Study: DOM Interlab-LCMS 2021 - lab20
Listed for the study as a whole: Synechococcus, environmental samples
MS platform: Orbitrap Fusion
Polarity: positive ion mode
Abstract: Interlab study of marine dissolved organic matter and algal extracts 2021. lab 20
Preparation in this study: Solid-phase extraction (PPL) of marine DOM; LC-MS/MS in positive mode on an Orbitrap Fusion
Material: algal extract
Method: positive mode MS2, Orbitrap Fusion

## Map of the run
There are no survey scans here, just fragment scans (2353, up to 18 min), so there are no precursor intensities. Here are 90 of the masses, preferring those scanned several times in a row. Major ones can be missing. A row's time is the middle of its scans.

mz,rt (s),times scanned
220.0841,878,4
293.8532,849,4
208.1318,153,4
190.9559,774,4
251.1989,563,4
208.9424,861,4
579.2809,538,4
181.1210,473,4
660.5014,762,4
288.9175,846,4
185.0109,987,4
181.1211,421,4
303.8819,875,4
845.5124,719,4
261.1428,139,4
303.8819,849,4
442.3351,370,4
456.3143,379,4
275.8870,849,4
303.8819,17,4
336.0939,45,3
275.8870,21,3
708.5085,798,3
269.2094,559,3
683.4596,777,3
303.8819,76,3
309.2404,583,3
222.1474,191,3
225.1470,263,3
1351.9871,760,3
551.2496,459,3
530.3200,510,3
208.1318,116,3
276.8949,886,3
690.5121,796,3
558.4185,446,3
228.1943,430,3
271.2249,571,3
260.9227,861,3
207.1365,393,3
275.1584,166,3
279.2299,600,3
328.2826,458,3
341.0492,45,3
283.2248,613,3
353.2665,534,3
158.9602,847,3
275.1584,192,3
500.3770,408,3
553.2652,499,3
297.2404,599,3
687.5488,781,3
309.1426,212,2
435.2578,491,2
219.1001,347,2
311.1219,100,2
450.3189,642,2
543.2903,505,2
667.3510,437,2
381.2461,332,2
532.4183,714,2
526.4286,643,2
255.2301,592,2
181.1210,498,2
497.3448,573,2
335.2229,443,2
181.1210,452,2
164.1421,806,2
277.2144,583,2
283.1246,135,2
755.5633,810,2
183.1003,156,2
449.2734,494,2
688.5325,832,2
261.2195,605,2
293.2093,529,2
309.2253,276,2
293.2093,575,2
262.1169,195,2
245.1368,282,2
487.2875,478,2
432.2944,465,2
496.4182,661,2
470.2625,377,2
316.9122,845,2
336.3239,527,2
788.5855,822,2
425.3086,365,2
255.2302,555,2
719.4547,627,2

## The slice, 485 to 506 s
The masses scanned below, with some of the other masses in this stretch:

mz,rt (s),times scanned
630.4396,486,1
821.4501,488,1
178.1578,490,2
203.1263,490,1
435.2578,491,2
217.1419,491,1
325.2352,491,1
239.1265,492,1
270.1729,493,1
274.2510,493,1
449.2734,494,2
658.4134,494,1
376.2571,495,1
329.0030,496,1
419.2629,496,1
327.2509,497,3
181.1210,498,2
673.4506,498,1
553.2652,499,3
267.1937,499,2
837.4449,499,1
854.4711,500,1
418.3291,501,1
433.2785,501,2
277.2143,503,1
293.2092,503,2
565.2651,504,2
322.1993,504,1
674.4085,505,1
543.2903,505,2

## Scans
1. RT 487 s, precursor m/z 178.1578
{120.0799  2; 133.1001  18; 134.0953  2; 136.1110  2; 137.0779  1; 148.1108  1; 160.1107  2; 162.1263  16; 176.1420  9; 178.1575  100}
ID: C12H20N+; most likely C12H19N as [M+H]+. No structure assigned.
Peaks:
178.1575 C12H20N+ precursor
162.1263 C11H16N+ (loss of CH4)
148.1108 C10H14N+ (loss of C2H6)
136.1110 C9H14N+ (loss of C3H6)
134.0953 C9H12N+ (loss of C3H8)
133.1001 C10H13+ (loss of C2H7N)
120.0799 C8H10N+ (loss of C4H10)
Chance of each structure for C12H19N [M+H]+:
2,6-Diisopropylaniline, CC(C)c1cccc(C(C)C)c1N, p=0.31
none of these, p=0.69

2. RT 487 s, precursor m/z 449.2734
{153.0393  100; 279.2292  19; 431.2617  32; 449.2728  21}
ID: Losses from the precursor: H2O to 431.2617. Tentative formulas, best first: C23H37N4O5+ 0.55. Top candidate: [M+H]+ of C23H36N4O5. Assuming C23H37N4O5+: fragments: 431.2617 C23H35N4O4+, 279.2292 C18H31O2+, 153.0393 C5H5N4O2+. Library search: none.

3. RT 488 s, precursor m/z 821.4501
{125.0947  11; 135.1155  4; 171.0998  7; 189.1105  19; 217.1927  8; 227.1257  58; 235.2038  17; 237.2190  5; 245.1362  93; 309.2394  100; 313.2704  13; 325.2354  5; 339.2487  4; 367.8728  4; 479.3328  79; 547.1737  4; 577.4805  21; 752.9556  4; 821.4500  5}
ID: Fragments with one fitting formula: 171.0998 C9H15O3+, 125.0947 C8H13O+. Formula: undetermined. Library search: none.

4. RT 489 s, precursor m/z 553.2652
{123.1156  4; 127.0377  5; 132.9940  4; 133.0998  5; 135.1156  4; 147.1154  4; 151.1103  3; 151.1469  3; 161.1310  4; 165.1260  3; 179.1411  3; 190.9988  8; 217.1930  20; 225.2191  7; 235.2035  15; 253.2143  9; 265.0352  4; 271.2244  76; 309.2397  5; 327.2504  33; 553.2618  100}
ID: Fragments with one fitting formula: 161.1310 C12H17+, 147.1154 C11H15+, 133.0998 C10H13+, 127.0377 C6H7O3+. Formula: undetermined. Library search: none.

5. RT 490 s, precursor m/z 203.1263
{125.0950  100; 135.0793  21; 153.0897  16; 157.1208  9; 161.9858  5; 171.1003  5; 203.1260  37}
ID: Ion formula C10H19O4+; adduct and structure open.
Peaks:
203.1260 C10H19O4+ precursor
171.1003 C9H15O3+ (loss of CH4O)
157.1208 C9H17O2+ (loss of CH2O2)
153.0897 C9H13O2+
135.0793 C9H11O+
125.0950 C8H13O+ (loss of C2H6O3)

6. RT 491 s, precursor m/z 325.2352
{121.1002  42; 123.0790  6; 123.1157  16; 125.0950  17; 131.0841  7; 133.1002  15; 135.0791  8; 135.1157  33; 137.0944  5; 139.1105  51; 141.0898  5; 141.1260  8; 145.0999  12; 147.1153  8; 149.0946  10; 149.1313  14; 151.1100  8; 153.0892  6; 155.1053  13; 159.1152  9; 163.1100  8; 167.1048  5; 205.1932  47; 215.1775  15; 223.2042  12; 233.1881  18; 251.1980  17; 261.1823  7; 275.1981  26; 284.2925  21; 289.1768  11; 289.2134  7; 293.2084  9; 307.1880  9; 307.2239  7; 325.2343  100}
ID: Tentative composition C19H33O4+.
Peaks:
325.2343 C19H33O4+ precursor
307.2239 C19H31O3+ (loss of H2O)
293.2084 C18H29O3+ (loss of CH4O)
289.2134 C19H29O2+ (loss of 2 H2O)
275.1981 C18H27O2+
261.1823 C17H25O2+
251.1980 C16H27O2+ (loss of C3H6O2)
233.1881 C16H25O+ (loss of C3H8O3)
223.2042 C15H27O+
215.1775 C16H23+
205.1932 C15H25+
167.1048 C10H15O2+
163.1100 C11H15O+
159.1152 C12H15+
155.1053 C9H15O2+
153.0892 C9H13O2+
151.1100 C10H15O+
149.1313 C11H17+
149.0946 C10H13O+
147.1153 C11H15+
145.0999 C11H13+
141.1260 C9H17O+
141.0898 C8H13O2+
139.1105 C9H15O+
137.0944 C9H13O+
135.1157 C10H15+
135.0791 C9H11O+
133.1002 C10H13+
131.0841 C10H11+
125.0950 C8H13O+
123.1157 C9H15+
123.0790 C8H11O+
121.1002 C9H13+

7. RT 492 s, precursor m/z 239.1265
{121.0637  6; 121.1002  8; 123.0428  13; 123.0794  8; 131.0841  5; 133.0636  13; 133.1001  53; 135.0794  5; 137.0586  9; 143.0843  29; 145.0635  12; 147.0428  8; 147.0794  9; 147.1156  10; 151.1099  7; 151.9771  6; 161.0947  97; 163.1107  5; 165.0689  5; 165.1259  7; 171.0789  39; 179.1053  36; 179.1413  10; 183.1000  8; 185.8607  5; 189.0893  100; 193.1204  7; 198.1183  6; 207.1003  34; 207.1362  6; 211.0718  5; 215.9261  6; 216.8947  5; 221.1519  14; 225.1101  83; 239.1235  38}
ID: C13H19O4+; most likely C13H18O4 as [M+H]+. No structure assigned.
Peaks:
239.1235 C13H19O4+ precursor
225.1101 C12H17O4+ (loss of CH2)
207.1003 C12H15O3+ (loss of CH4O)
193.1204 C12H17O2+ (loss of CH2O2)
189.0893 C12H13O2+
183.1000 C10H15O3+ (loss of C3H4O)
179.1053 C11H15O2+ (loss of C2H4O2)
171.0789 C12H11O+
165.1259 C11H17O+ (loss of C2H2O3)
163.1107 C11H15O+ (loss of C2H4O3)
161.0947 C11H13O+ (loss of C2H6O3)
151.1099 C10H15O+ (loss of C3H4O3)
147.1156 C11H15+ (loss of C2H4O4)
147.0794 C10H11O+ (loss of C3H8O3)
145.0635 C10H9O+
143.0843 C11H11+
137.0586 C8H9O2+
135.0794 C9H11O+
133.1001 C10H13+
133.0636 C9H9O+
131.0841 C10H11+
123.0794 C8H11O+
123.0428 C7H7O2+
121.1002 C9H13+
121.0637 C8H9O+
Chance of each structure for C13H18O4 [M+H]+:
methyl 7-(3,5-dioxocyclopenten-1-yl)heptanoate, COC(=O)CCCCCCC1=CC(=O)CC1=O, p=0.06
COC(=O)C=CCCCCC1C(=O)C=CC1O, p=0.04
CCCC=C1OC(=O)C2=C1CCC(O)C2OC, p=0.03
C=C1C(=O)OC(C2CCCCC2)C1C(=O)OC, p=0.03
none of these, p=0.84

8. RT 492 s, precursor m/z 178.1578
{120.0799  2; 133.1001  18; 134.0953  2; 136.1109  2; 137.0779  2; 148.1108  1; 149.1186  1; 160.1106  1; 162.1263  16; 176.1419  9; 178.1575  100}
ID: C12H20N+; most likely C12H19N as [M+H]+. No structure assigned.
Peaks:
178.1575 C12H20N+ precursor
162.1263 C11H16N+ (loss of CH4)
148.1108 C10H14N+ (loss of C2H6)
136.1109 C9H14N+ (loss of C3H6)
134.0953 C9H12N+ (loss of C3H8)
133.1001 C10H13+ (loss of C2H7N)
120.0799 C8H10N+ (loss of C4H10)
Chance of each structure for C12H19N [M+H]+:
2,6-Diisopropylaniline, CC(C)c1cccc(C(C)C)c1N, p=0.31
none of these, p=0.69

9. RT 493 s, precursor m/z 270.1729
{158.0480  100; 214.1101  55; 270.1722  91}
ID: C12H24N5S+; most likely C12H23N5S as [M+H]+. No structure assigned.
Peaks:
270.1722 C12H24N5S+ precursor
214.1101 C8H16N5S+ (loss of C4H8)
Chance of each structure for C12H23N5S [M+H]+:
CSc1nc(NC(C)(C)C)nc(NC(C)(C)C)n1, p=0.45
none of these, p=0.55

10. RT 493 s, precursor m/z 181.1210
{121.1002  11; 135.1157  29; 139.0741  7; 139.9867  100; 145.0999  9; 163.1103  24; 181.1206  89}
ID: Ion formula C11H17O2+; adduct and structure open.

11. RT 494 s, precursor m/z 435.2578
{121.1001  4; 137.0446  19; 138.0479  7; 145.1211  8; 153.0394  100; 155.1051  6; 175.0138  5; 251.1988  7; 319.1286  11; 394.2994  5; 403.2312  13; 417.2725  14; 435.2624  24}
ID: Tentative composition C22H35N4O5+.
Peaks:
403.2312 C21H31N4O4+ (loss of CH4O)
251.1988 C16H27O2+
155.1051 C9H15O2+
153.0394 C5H5N4O2+
145.1211 C8H17O2+
137.0446 C5H5N4O+
121.1001 C9H13+

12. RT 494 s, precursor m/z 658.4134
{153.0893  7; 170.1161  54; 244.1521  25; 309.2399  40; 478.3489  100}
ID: Fragments with one fitting formula: 170.1161 C9H16NO2+. Formula: undetermined. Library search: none.

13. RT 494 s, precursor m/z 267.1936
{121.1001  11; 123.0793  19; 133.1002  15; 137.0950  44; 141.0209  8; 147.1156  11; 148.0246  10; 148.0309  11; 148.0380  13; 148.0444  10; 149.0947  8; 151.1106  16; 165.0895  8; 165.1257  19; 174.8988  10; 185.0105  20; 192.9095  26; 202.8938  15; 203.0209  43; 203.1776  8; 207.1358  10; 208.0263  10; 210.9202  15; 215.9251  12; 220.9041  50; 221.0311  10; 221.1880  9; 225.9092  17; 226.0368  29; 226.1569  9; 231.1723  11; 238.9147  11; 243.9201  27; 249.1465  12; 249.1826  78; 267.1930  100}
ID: C16H27O3+; most likely C16H26O3 as [M+H]+. No structure assigned.

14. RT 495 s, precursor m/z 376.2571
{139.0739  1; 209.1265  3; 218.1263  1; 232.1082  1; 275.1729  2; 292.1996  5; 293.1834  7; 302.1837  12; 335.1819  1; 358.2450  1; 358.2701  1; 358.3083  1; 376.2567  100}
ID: [M+H]+ of C21H33N3O3, probably CC(C)(C)C(=O)Nc1cc(NC(=O)C(C)(C)C)cc(NC(=O)C(C)(C)C)c1.
Peaks:
376.2567 C21H34N3O3+ precursor
358.2450 C21H32N3O2+ (loss of H2O)
302.1837 C17H24N3O2+ (loss of C4H10O)
293.1834 C16H25N2O3+ (loss of C5H9N)
292.1996 C16H26N3O2+ (loss of C5H8O)
275.1729 C16H23N2O2+
218.1263 C12H16N3O+
209.1265 C11H17N2O2+
139.0739 C8H11O2+
Chance of each structure for C21H33N3O3 [M+H]+:
CC(C)(C)C(=O)Nc1cc(NC(=O)C(C)(C)C)cc(NC(=O)C(C)(C)C)c1, p=0.75
none of these, p=0.25

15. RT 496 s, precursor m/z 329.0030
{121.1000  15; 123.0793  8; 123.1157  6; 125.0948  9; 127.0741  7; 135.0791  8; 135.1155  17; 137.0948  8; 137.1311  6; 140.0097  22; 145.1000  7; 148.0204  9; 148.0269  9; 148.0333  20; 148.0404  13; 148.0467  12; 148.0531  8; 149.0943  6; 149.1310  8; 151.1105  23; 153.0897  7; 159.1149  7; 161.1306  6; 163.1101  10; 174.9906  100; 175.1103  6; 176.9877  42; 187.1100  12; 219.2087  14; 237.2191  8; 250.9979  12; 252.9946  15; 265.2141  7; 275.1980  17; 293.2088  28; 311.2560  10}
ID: Fragments with one fitting formula: 127.0741 C7H11O2+, 125.0948 C8H13O+, 123.1157 C9H15+, 123.0793 C8H11O+, 121.1000 C9H13+. Formula: undetermined. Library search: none.

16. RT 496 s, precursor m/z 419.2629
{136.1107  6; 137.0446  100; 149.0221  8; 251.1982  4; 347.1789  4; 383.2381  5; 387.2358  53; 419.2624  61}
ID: C22H35N4O4+; most likely C22H34N4O4 as [M+H]+. No structure assigned.
Peaks:
419.2624 C22H35N4O4+ precursor
387.2358 C21H31N4O3+ (loss of CH4O)
251.1982 C16H27O2+
149.0221 C8H5O3+
137.0446 C5H5N4O+
136.1107 C9H14N+

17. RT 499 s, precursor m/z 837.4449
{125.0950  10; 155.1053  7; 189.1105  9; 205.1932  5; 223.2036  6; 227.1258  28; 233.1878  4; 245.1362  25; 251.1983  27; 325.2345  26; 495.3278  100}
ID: Fragments with one fitting formula: 155.1053 C9H15O2+, 125.0950 C8H13O+. Formula: undetermined. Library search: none.

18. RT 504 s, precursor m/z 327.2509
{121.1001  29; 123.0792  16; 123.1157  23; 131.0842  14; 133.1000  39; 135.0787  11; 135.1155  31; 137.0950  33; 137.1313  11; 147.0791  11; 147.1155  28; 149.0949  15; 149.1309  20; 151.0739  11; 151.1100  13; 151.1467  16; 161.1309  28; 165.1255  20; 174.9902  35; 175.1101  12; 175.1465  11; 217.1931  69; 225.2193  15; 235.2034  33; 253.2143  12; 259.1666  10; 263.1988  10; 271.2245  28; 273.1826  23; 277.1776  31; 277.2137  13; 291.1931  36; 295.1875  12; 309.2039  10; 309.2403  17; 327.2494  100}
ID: A weak lead: MG 16:2, C19H34O4, [M+H]+.
Peaks:
327.2494 C19H35O4+ precursor
309.2403 C19H33O3+ (loss of H2O)
277.2137 C18H29O2+
271.2245 C16H31O3+ (loss of C3H4O)
263.1988 C17H27O2+
253.2143 C16H29O2+ (loss of C3H6O2)
235.2034 C16H27O+ (loss of C3H8O3)
225.2193 C15H29O+
217.1931 C16H25+
175.1465 C13H19+
175.1101 C12H15O+
165.1255 C11H17O+
161.1309 C12H17+
151.1467 C11H19+
151.1100 C10H15O+
151.0739 C9H11O2+
149.1309 C11H17+
149.0949 C10H13O+
147.1155 C11H15+
147.0791 C10H11O+
137.1313 C10H17+
137.0950 C9H13O+
135.1155 C10H15+
135.0787 C9H11O+
133.1000 C10H13+
131.0842 C10H11+
123.1157 C9H15+
123.0792 C8H11O+
121.1001 C9H13+

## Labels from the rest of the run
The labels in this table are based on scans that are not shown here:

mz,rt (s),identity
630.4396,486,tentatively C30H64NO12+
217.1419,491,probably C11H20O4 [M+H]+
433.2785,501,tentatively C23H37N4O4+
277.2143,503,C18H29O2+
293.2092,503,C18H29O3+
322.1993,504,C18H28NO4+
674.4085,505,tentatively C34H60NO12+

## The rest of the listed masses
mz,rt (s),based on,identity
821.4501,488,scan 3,unknown
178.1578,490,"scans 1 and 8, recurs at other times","probably C12H19N [M+H]+ (perhaps background, or a peak's tail)"
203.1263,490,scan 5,C10H19O4+
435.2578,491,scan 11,tentatively C22H35N4O5+
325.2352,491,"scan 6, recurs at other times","tentatively C19H33O4+ (perhaps background, or a peak's tail)"
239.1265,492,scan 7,probably C13H18O4 [M+H]+
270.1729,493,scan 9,probably C12H23N5S [M+H]+
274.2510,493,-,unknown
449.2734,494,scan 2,unknown
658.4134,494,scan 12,unknown
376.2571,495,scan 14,"likely CC(C)(C)C(=O)Nc1cc(NC(=O)C(C)(C)C)cc(NC(=O)C(C)(C)C)c1, C21H33N3O3 [M+H]+, usually a lab contaminant"
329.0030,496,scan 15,unknown
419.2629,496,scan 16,probably C22H34N4O4 [M+H]+
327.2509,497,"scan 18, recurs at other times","tentatively MG 16:2, C19H34O4 [M+H]+ (perhaps background, or a peak's tail)"
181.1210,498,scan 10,probably C11H17O2+
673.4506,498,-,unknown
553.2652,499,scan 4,unknown
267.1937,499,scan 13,probably C16H26O3 [M+H]+
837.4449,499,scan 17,unknown
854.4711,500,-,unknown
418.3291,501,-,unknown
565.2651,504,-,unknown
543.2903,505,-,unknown